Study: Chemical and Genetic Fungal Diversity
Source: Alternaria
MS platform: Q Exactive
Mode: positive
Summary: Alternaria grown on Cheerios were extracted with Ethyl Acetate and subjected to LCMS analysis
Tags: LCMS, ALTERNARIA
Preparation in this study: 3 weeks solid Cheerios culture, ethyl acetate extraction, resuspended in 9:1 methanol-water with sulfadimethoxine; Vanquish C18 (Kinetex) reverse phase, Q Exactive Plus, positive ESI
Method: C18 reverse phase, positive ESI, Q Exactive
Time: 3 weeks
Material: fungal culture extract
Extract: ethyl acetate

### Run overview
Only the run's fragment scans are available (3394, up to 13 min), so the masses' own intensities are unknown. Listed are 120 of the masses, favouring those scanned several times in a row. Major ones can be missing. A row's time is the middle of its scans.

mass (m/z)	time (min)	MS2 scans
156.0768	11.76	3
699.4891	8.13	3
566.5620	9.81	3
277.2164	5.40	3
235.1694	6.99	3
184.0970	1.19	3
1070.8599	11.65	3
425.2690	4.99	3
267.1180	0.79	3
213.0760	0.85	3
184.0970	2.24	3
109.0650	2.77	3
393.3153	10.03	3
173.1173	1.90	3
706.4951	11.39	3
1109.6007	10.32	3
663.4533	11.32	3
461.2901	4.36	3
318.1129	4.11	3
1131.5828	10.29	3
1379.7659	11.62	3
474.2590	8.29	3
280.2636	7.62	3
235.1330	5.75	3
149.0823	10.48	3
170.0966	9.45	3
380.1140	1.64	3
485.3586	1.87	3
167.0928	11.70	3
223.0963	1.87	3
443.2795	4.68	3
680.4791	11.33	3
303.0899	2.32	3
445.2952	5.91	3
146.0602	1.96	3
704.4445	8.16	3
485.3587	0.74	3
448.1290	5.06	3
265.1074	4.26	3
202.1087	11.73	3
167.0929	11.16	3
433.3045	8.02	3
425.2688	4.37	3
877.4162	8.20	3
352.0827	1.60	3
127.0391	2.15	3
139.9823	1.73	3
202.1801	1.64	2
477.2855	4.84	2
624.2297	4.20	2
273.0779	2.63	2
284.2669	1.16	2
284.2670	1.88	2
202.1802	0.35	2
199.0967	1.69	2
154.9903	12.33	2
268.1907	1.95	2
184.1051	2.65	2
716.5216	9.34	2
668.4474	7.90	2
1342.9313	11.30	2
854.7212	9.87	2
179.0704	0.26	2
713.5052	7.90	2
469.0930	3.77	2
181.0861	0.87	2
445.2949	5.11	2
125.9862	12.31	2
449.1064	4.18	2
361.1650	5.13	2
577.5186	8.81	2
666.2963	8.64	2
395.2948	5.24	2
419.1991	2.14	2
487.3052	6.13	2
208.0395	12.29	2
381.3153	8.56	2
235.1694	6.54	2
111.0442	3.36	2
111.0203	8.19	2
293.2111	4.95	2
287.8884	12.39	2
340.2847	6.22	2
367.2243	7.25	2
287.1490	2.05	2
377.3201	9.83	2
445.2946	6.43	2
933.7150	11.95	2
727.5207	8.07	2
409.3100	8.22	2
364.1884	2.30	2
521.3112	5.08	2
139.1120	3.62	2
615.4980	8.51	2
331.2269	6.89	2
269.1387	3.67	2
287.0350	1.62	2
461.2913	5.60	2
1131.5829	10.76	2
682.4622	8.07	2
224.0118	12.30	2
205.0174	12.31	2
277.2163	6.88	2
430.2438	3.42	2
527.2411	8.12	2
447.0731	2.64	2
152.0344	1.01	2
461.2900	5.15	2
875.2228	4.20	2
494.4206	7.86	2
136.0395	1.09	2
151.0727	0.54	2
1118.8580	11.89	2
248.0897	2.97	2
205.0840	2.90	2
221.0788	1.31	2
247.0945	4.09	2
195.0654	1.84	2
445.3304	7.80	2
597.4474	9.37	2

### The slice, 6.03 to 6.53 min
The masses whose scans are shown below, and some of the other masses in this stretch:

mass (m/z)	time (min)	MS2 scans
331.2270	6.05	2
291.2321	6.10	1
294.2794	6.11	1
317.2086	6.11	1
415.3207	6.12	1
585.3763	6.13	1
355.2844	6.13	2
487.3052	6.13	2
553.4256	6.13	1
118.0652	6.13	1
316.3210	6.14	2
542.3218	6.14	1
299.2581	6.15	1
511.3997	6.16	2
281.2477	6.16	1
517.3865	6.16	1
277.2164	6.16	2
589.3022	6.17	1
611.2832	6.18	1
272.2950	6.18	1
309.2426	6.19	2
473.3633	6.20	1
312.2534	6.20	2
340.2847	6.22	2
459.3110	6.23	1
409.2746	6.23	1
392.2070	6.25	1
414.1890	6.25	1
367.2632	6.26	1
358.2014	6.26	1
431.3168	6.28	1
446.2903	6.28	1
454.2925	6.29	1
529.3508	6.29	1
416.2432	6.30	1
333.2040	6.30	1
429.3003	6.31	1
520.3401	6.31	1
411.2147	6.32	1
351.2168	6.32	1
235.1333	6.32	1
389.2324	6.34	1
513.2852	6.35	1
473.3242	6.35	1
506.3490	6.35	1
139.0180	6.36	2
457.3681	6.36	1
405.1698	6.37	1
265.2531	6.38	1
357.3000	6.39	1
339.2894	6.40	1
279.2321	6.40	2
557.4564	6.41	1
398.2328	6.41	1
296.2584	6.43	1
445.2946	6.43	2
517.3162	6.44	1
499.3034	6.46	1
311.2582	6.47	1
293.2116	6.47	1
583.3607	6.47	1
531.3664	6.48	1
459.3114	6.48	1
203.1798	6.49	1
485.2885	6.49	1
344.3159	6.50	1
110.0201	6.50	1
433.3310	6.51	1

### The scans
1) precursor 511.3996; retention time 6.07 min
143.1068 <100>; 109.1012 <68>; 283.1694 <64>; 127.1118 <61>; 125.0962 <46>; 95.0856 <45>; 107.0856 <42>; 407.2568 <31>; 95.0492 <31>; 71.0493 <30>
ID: Likely formula C30H54O6 ([M+H]+, ion C30H55O6+).
Peak assignments: 143.1068 C8H15O2+ | 127.1118 C8H15O+ | 125.0962 C8H13O+ | 109.1012 C8H13+ | 107.0856 C8H11+ | 95.0856 C7H11+ | 95.0492 C6H7O+ | 71.0493 C4H7O+

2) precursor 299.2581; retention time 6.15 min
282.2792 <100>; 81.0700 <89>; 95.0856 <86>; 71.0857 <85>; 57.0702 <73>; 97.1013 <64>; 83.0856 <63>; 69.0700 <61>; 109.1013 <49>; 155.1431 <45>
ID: Likely formula C18H34O3 ([M+H]+, ion C18H35O3+).
Peak assignments: 155.1431 C10H19O+ | 109.1013 C8H13+ | 97.1013 C7H13+ | 95.0856 C7H11+ | 83.0856 C6H11+ | 81.0700 C6H9+ | 71.0857 C5H11+ | 69.0700 C5H9+ | 57.0702 C4H9+
Ranked candidates for C18H34O3 [M+H]+: 9-Oxooctadecanoic acid, CCCCCCCCCC(=O)CCCCCCCC(=O)O 0.46 | 10-Oxooctadecanoic acid, CCCCCCCCC(=O)CCCCCCCCC(=O)O 0.05 | FA 18:1+1O, CCCCCCCCC1OC1CCCCCCCC(=O)O 0.04 | something else 0.45

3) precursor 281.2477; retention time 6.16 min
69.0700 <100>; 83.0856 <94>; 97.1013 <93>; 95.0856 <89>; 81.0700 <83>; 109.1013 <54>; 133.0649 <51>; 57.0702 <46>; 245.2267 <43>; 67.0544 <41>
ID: Losses from the precursor: 2 H2O to 245.2267. Small ions: 109.1013 C8H13+, 97.1013 C7H13+, 95.0856 C7H11+, 83.0856 C6H11+, 81.0700 C6H9+, 69.0700 C5H9+, 67.0544 C5H7+, 57.0702 C4H9+. Formula: undetermined. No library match.

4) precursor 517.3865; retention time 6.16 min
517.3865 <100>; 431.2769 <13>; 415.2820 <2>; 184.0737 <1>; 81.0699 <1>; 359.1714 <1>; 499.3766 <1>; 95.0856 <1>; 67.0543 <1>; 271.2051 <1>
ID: Best ion formula, uncertain: C30H54NaO5+.
Peak assignments: 517.3865 C30H54NaO5+ precursor | 499.3766 C30H52NaO4+ | 431.2769 C24H40NaO5+ | 415.2820 C24H40NaO4+ | 271.2051 C19H27O+ | 95.0856 C7H11+ | 81.0699 C6H9+ | 67.0543 C5H7+

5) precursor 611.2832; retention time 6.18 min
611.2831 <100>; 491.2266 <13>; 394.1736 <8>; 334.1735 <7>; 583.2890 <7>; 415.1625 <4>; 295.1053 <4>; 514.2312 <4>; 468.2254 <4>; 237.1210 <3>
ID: Best ion formula, uncertain: C33H40N4NaO6+.
Peak assignments: 611.2831 C33H40N4NaO6+ precursor | 583.2890 C32H40N4NaO5+ | 514.2312 C28H33N3NaO5+ | 491.2266 C25H32N4NaO5+ | 468.2254 C27H31N3NaO3+ | 394.1736 C20H25N3NaO4+ | 334.1735 C15H25N3NaO4+ | 295.1053 C15H16N2NaO3+ | 237.1210 C10H18N2NaO3+
Ranked candidates for C33H40N4O6 [M+Na]+: CC(C)C1NC(=O)C2CCCN2C(=O)C(Cc2ccccc2)NC(=O)C(Cc2ccccc2)OC(=O)C2CCCN2C1=O (in silico) 0.13 | something else 0.87

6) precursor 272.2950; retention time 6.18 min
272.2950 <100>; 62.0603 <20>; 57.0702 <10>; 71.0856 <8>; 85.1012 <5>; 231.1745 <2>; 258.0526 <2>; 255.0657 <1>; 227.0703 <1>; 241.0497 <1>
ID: Likely formula C17H37NO ([M+H]+, ion C17H38NO+).
Peak assignments: 272.2950 C17H38NO+ precursor | 85.1012 C6H13+ | 71.0856 C5H11+ | 62.0603 C2H8NO+ | 57.0702 C4H9+
Ranked candidates for C17H37NO [M+H]+: CCCCCCCCCCCCCC(C)NCCO (in silico) 0.12 | 2-pentadecoxyethanamine, CCCCCCCCCCCCCCCOCCN 0.10 | something else 0.78

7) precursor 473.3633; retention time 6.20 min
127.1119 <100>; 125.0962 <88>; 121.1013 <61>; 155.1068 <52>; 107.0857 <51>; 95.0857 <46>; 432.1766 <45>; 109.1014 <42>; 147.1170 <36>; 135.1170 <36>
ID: Ion formula C30H49O4+; adduct and structure open.
Peak assignments: 155.1068 C9H15O2+ | 147.1170 C11H15+ | 135.1170 C10H15+ | 127.1119 C8H15O+ | 125.0962 C8H13O+ | 121.1013 C9H13+ | 109.1014 C8H13+ | 107.0857 C8H11+ | 95.0857 C7H11+

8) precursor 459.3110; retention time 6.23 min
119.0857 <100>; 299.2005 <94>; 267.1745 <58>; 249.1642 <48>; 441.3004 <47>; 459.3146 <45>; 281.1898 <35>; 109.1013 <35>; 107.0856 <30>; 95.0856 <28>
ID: Ion formula C28H43O5+; adduct and structure open.
Peak assignments: 459.3146 C28H43O5+ precursor | 441.3004 C28H41O4+ | 299.2005 C20H27O2+ | 281.1898 C20H25O+ | 267.1745 C19H23O+ | 249.1642 C19H21+ | 119.0857 C9H11+ | 109.1013 C8H13+ | 107.0856 C8H11+ | 95.0856 C7H11+

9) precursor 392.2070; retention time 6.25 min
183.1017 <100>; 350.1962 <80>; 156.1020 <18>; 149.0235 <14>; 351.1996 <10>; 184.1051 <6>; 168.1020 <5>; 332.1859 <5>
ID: Likely formula C21H29NO6 ([M+H]+, ion C21H30NO6+).
Peak assignments: 350.1962 C19H28NO5+ | 332.1859 C19H26NO4+ | 183.1017 C10H15O3+ | 168.1020 C9H14NO2+ | 156.1020 C8H14NO2+ | 149.0235 C8H5O3+

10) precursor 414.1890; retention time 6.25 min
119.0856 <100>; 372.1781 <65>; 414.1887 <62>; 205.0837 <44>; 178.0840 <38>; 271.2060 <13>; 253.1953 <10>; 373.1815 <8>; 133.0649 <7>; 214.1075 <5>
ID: Elutes with scan 9, and the two masses fit one molecule, C21H29NO6, as [M+H]+ there and [M+Na]+ here. So this ion is probably C21H29NNaO6+.
Peak assignments: 414.1887 C21H29NNaO6+ precursor | 372.1781 C19H27NNaO5+ | 271.2060 C19H27O+ | 253.1953 C19H25+ | 214.1075 C10H16NO4+ | 205.0837 C10H14NaO3+ | 178.0840 C8H13NNaO2+ | 133.0649 C9H9O+ | 119.0856 C9H11+

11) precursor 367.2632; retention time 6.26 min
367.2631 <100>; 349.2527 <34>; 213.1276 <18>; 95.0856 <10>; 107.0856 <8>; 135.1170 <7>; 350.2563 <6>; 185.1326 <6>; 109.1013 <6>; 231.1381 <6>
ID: Ion formula C25H35O2+; adduct and structure open.
Peak assignments: 367.2631 C25H35O2+ precursor | 349.2527 C25H33O+ | 231.1381 C15H19O2+ | 213.1276 C15H17O+ | 185.1326 C14H17+ | 135.1170 C10H15+ | 109.1013 C8H13+ | 107.0856 C8H11+ | 95.0856 C7H11+

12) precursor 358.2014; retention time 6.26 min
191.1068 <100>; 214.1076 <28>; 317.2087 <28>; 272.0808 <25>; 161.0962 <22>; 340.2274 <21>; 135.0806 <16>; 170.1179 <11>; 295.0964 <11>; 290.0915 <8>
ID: Ion formula C21H28NO4+; adduct and structure open.
Peak assignments: 214.1076 C10H16NO4+ | 191.1068 C12H15O2+ | 170.1179 C9H16NO2+ | 161.0962 C11H13O+ | 135.0806 C9H11O+

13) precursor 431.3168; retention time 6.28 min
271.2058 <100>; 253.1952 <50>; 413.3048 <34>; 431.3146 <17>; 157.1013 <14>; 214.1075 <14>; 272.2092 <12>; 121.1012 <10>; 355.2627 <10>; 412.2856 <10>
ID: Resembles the [M+H]+ spectrum of diosgenin (CC1CCC2(OC1)OC1CC3C4CC=C5CC(O)CCC5(C)C4CCC3(C)C1C2C, m/z 415.3207); the precursor differs by +O. Likely C27H42O4, observed as [M+H]+. The link is tentative.
Peak assignments: 431.3146 C27H43O4+ precursor | 271.2058 C19H27O+ | 253.1952 C19H25+ | 157.1013 C12H13+ | 121.1012 C9H13+

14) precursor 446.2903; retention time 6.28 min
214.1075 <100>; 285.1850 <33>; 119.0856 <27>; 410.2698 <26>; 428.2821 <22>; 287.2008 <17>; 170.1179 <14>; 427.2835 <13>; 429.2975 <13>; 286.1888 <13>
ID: Ion formula C26H40NO5+; adduct and structure open.
Peak assignments: 410.2698 C26H36NO3+ | 287.2008 C19H27O2+ | 285.1850 C19H25O2+ | 214.1075 C10H16NO4+ | 170.1179 C9H16NO2+ | 119.0856 C9H11+

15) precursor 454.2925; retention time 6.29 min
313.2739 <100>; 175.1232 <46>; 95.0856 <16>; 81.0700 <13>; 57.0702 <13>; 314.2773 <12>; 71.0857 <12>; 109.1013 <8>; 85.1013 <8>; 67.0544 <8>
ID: Lipid: LPE 16:0 (C21H44NO7P, [M+H]+).
Peak assignments: 313.2739 C19H37O3+ | 109.1013 C8H13+ | 95.0856 C7H11+ | 85.1013 C6H13+ | 81.0700 C6H9+ | 71.0857 C5H11+ | 67.0544 C5H7+ | 57.0702 C4H9+

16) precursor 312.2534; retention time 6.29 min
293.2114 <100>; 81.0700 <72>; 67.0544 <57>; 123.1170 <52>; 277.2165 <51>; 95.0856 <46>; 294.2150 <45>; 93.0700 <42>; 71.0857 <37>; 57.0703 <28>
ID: Likely formula C18H30O3 ([M+NH4]+, ion C18H34NO3+).
Peak assignments: 277.2165 C18H29O2+ | 123.1170 C9H15+ | 95.0856 C7H11+ | 93.0700 C7H9+ | 81.0700 C6H9+ | 71.0857 C5H11+ | 67.0544 C5H7+ | 57.0703 C4H9+

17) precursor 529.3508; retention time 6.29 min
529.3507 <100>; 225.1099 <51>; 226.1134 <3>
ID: Likely formula C30H50O6 ([M+Na]+, ion C30H50NaO6+).
Peak assignments: 529.3507 C30H50NaO6+ precursor | 225.1099 C10H18NaO4+

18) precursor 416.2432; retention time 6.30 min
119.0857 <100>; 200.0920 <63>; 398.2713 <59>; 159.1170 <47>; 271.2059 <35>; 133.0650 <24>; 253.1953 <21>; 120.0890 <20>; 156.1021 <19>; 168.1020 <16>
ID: Likely formula C24H33NO5 ([M+H]+, ion C24H34NO5+).
Peak assignments: 271.2059 C19H27O+ | 253.1953 C19H25+ | 200.0920 C9H14NO4+ | 168.1020 C9H14NO2+ | 159.1170 C12H15+ | 156.1021 C8H14NO2+ | 133.0650 C9H9O+ | 119.0857 C9H11+

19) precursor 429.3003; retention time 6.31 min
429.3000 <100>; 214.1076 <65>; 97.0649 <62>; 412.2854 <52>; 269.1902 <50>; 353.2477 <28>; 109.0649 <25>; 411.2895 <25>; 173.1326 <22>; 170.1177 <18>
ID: Likely formula C27H40O4 ([M+H]+, ion C27H41O4+).
Peak assignments: 429.3000 C27H41O4+ precursor | 411.2895 C27H39O3+ | 353.2477 C24H33O2+ | 269.1902 C19H25O+ | 173.1326 C13H17+ | 109.0649 C7H9O+ | 97.0649 C6H9O+
Ranked candidates for C27H40O4 [M+H]+: CC1C2C(CC3C4CCC5=CC(=O)CCC5(C)C4CCC32C)OC12CCC(C)(CO)O2 (in silico) 0.06 | CC1C2C(CC3C4CC=C5CC(=O)CCC5(C)C4CCC32C)OC12CCC(C)(O)CO2 0.04 | CC(CCC1OC2CC3C4CCC5=CC(=O)CCC5(C)C4CCC3(C)C2C1C)C(=O)O 0.04 | something else 0.86

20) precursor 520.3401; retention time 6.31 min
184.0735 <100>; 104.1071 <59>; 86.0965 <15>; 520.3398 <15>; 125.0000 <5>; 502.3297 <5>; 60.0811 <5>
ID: LPC 18:2, C26H50NO7P, [M+H]+; lysophosphatidylcholine by its class-specific fragments.
Peak assignments: 520.3398 C26H51NO7P+ precursor | 502.3297 C26H49NO6P+ | 184.0735 C5H15NO4P+ | 125.0000 C2H6O4P+ | 104.1071 C5H14NO+ | 86.0965 C5H12N+ | 60.0811 C3H10N+

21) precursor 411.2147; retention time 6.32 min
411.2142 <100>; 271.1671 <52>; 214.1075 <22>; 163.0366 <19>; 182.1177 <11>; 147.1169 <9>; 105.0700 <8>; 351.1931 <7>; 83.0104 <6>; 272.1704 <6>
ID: Likely formula C23H32O5 ([M+Na]+, ion C23H32NaO5+).
Peak assignments: 411.2142 C23H32NaO5+ precursor | 351.1931 C21H28NaO3+ | 271.1671 C16H24NaO2+ | 163.0366 C7H8NaO3+ | 147.1169 C11H15+ | 105.0700 C8H9+ | 83.0104 C2H4NaO2+
Ranked candidates for C23H32O5 [M+Na]+: Tricycloalternarene b, CC(=O)OCC(C)=CCCC(C)C1=CCC2(C)OC3=C(CC12)C(=O)C(O)CC3 0.11 | something else 0.89

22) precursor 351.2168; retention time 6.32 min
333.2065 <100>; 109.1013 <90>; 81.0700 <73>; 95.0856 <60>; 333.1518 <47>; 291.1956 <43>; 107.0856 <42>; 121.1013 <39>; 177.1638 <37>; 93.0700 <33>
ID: Likely formula C20H30O5 ([M+H]+, ion C20H31O5+).
Peak assignments: 333.2065 C20H29O4+ | 291.1956 C18H27O3+ | 177.1638 C13H21+ | 121.1013 C9H13+ | 109.1013 C8H13+ | 107.0856 C8H11+ | 95.0856 C7H11+ | 93.0700 C7H9+ | 81.0700 C6H9+

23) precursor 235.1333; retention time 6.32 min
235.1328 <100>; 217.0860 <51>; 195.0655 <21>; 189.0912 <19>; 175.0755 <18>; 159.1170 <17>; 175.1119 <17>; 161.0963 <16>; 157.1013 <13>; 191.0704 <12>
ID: Ion formula C14H19O3+; adduct and structure open.
Peak assignments: 235.1328 C14H19O3+ precursor | 191.0704 C11H11O3+ | 189.0912 C12H13O2+ | 175.1119 C12H15O+ | 175.0755 C11H11O2+ | 161.0963 C11H13O+ | 159.1170 C12H15+ | 157.1013 C12H13+
Ranked candidates for C14H18O3 [M+H]+: Phomenin B, CC=C(C)C=C(C)c1cc(OC)c(C)c(=O)o1 0.11 | CC=C(C)C=C(C)c1oc(=O)cc(OC)c1C 0.07 | something else 0.82

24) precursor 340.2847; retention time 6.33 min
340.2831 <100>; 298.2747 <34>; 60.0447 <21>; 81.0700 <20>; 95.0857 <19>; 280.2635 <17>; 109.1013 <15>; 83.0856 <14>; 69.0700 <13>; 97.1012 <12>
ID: Ion formula C20H38NO3+; adduct and structure open.
Peak assignments: 340.2831 C20H38NO3+ precursor | 298.2747 C18H36NO2+ | 280.2635 C18H34NO+ | 109.1013 C8H13+ | 97.1012 C7H13+ | 95.0857 C7H11+ | 83.0856 C6H11+ | 81.0700 C6H9+ | 69.0700 C5H9+ | 60.0447 C2H6NO+

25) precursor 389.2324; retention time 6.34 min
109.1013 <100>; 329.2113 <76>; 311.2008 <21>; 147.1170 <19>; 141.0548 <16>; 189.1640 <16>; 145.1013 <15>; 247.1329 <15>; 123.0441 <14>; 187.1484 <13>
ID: Comes out with scan 21, and together they fit one molecule, C23H32O5, as [M+Na]+ there and [M+H]+ here. That would make the ion C23H33O5+.
Peak assignments: 329.2113 C21H29O3+ | 311.2008 C21H27O2+ | 247.1329 C15H19O3+ | 189.1640 C14H21+ | 187.1484 C14H19+ | 147.1170 C11H15+ | 145.1013 C11H13+ | 141.0548 C7H9O3+ | 123.0441 C7H7O2+ | 109.1013 C8H13+

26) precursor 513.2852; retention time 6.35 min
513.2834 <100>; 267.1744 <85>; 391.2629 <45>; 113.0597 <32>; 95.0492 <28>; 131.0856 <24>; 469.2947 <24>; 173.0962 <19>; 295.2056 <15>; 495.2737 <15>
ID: Losses from the precursor: H2O to 495.2737, CO2 to 469.2947. Small ions: 131.0856 C10H11+, 113.0597 C6H9O2+, 95.0492 C6H7O+. Formula: undetermined. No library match.

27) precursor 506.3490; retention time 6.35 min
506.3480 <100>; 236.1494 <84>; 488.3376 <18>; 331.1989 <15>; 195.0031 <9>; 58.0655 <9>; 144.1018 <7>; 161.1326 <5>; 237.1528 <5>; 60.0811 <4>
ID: Level 3: LDGTS 19:5 | C29H47NO6 | [M+H]+.
Peak assignments: 506.3480 C29H48NO6+ precursor | 488.3376 C29H46NO5+ | 236.1494 C10H22NO5+ | 161.1326 C12H17+ | 144.1018 C7H14NO2+ | 58.0655 C3H8N+

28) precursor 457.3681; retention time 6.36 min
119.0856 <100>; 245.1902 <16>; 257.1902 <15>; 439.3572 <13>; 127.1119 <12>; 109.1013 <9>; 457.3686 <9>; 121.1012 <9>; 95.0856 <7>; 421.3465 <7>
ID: Likely formula C30H48O3 ([M+H]+, ion C30H49O3+).
Peak assignments: 457.3686 C30H49O3+ precursor | 439.3572 C30H47O2+ | 421.3465 C30H45O+ | 257.1902 C18H25O+ | 245.1902 C17H25O+ | 127.1119 C8H15O+ | 121.1012 C9H13+ | 119.0856 C9H11+ | 109.1013 C8H13+ | 95.0856 C7H11+

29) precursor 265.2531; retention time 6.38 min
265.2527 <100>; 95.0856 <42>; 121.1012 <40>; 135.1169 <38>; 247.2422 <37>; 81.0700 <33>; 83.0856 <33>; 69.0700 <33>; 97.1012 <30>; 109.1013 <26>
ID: Ion formula C18H33O+; adduct and structure open. Possibly formed in the source.
Peak assignments: 265.2527 C18H33O+ precursor | 247.2422 C18H31+ | 135.1169 C10H15+ | 121.1012 C9H13+ | 109.1013 C8H13+ | 97.1012 C7H13+ | 95.0856 C7H11+ | 83.0856 C6H11+ | 81.0700 C6H9+ | 69.0700 C5H9+

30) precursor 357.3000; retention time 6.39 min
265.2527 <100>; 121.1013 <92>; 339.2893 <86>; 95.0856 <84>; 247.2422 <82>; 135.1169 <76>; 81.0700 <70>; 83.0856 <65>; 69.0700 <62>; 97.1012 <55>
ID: Lipid MG 18:1 (C21H40O4, [M+H]+), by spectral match. Double-bond position and branching are not determined.
Peak assignments: 339.2893 C21H39O3+ | 265.2527 C18H33O+ | 247.2422 C18H31+ | 135.1169 C10H15+ | 121.1013 C9H13+ | 97.1012 C7H13+ | 95.0856 C7H11+ | 83.0856 C6H11+ | 81.0700 C6H9+ | 69.0700 C5H9+

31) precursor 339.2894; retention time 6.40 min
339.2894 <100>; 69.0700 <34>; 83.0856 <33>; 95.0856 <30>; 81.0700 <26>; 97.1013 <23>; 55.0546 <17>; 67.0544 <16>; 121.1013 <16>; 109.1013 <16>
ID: Elutes with scan 30, and together they fit one molecule, C21H40O4, as [M+H]+ there and [M+H-H2O]+ here. The ion is then C21H39O3+.
Peak assignments: 339.2894 C21H39O3+ precursor | 121.1013 C9H13+ | 109.1013 C8H13+ | 97.1013 C7H13+ | 95.0856 C7H11+ | 83.0856 C6H11+ | 81.0700 C6H9+ | 69.0700 C5H9+ | 67.0544 C5H7+ | 55.0546 C4H7+

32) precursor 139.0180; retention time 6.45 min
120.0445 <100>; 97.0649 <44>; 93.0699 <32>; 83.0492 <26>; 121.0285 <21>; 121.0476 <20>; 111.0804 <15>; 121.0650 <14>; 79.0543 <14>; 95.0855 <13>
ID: Probably not a sample metabolite as such: calcium adduct ion, CaC4H7N2O+. A better scan would help confirm this.

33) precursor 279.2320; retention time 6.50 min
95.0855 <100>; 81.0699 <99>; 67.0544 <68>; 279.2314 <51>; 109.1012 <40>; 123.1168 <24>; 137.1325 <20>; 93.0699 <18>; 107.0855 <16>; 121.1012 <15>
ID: Ion formula C18H31O2+; adduct and structure open. Likely class: Fatty Acyls.
Peak assignments: 279.2314 C18H31O2+ precursor | 137.1325 C10H17+ | 123.1168 C9H15+ | 121.1012 C9H13+ | 109.1012 C8H13+ | 107.0855 C8H11+ | 95.0855 C7H11+ | 93.0699 C7H9+ | 81.0699 C6H9+ | 67.0544 C5H7+

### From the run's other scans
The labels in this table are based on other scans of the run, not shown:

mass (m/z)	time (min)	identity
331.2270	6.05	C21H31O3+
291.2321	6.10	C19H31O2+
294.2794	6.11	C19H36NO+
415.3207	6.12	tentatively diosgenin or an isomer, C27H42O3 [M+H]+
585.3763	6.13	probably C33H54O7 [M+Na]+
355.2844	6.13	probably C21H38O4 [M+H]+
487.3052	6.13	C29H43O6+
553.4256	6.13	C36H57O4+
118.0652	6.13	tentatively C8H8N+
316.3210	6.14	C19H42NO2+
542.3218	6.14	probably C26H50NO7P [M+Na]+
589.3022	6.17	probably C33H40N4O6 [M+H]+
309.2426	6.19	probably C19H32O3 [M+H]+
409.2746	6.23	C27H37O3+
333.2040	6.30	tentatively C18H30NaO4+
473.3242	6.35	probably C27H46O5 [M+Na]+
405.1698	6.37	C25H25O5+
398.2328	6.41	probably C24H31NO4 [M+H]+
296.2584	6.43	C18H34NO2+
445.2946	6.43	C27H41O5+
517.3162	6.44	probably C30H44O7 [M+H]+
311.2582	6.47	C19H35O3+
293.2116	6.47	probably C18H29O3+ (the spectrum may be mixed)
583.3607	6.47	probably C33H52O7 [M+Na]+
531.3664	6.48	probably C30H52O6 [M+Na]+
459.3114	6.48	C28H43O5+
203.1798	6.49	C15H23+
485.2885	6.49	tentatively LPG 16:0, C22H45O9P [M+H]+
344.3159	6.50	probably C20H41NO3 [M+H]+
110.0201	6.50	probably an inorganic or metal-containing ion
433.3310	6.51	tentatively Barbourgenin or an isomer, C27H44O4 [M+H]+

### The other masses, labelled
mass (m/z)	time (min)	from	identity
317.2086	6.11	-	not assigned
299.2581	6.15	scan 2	probably C18H34O3 [M+H]+
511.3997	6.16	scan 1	probably C30H54O6 [M+H]+
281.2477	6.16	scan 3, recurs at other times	not assigned (perhaps background, or a peak's tail)
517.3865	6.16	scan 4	tentatively C30H54NaO5+
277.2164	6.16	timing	probably [M+H-H2O]+ of the molecule that gives 312.2534 (C18H30O3)
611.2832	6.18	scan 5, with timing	probably [M+Na]+ of the molecule that gives 589.3022 (C33H40N4O6)
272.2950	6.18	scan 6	probably C17H37NO [M+H]+
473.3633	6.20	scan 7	C30H49O4+
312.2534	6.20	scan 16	probably C18H30O3 [M+NH4]+
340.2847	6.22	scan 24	C20H38NO3+
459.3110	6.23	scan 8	C28H43O5+
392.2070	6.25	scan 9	probably C21H29NO6 [M+H]+
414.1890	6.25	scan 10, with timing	probably [M+Na]+ of the molecule that gives 392.2070 (C21H29NO6)
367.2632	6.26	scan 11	C25H35O2+
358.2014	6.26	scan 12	C21H28NO4+
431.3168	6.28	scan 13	probably C27H42O4 [M+H]+
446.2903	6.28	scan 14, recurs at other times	C26H40NO5+ (perhaps background, or a peak's tail)
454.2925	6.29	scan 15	LPE 16:0, C21H44NO7P [M+H]+
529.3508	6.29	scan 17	probably C30H50O6 [M+Na]+
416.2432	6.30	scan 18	probably C24H33NO5 [M+H]+
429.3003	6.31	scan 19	probably C27H40O4 [M+H]+
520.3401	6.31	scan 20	LPC 18:2, C26H50NO7P [M+H]+
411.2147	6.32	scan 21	probably C23H32O5 [M+Na]+
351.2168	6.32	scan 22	probably C20H30O5 [M+H]+
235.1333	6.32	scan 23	C14H19O3+
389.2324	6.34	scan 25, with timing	probably [M+H]+ of the molecule that gives 411.2147 (C23H32O5)
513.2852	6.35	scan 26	not assigned
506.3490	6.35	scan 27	LDGTS 19:5, C29H47NO6 [M+H]+
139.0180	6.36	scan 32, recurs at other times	probably a calcium adduct ion (perhaps background, or a peak's tail)
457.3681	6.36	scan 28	probably C30H48O3 [M+H]+
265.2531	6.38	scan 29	C18H33O+
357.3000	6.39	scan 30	putatively MG 18:1, C21H40O4 [M+H]+
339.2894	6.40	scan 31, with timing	probably [M+H-H2O]+ of the molecule that gives 357.3000 (putatively MG 18:1)
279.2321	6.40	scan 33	C18H31O2+
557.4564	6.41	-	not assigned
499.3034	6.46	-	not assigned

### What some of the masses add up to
- At 6.17 min, 2 masses probably come from one molecule, C33H40N4O6: 589.3022 [M+H]+ and 611.2832 [M+Na]+.
- At 6.20 min, 2 masses probably come from one molecule, C18H30O3: 312.2534 [M+NH4]+ and 277.2164 [M+H-H2O]+.
- At 6.25 min, 2 masses probably come from one molecule, C21H29NO6: 392.2070 [M+H]+ and 414.1890 [M+Na]+.
- At 6.32 min, 2 masses probably come from one molecule, C23H32O5: 411.2147 [M+Na]+ and 389.2324 [M+H]+.
- At 6.39 min, 2 masses probably come from one molecule, putatively MG 18:1 (C21H40O4): 357.3000 [M+H]+ and 339.2894 [M+H-H2O]+.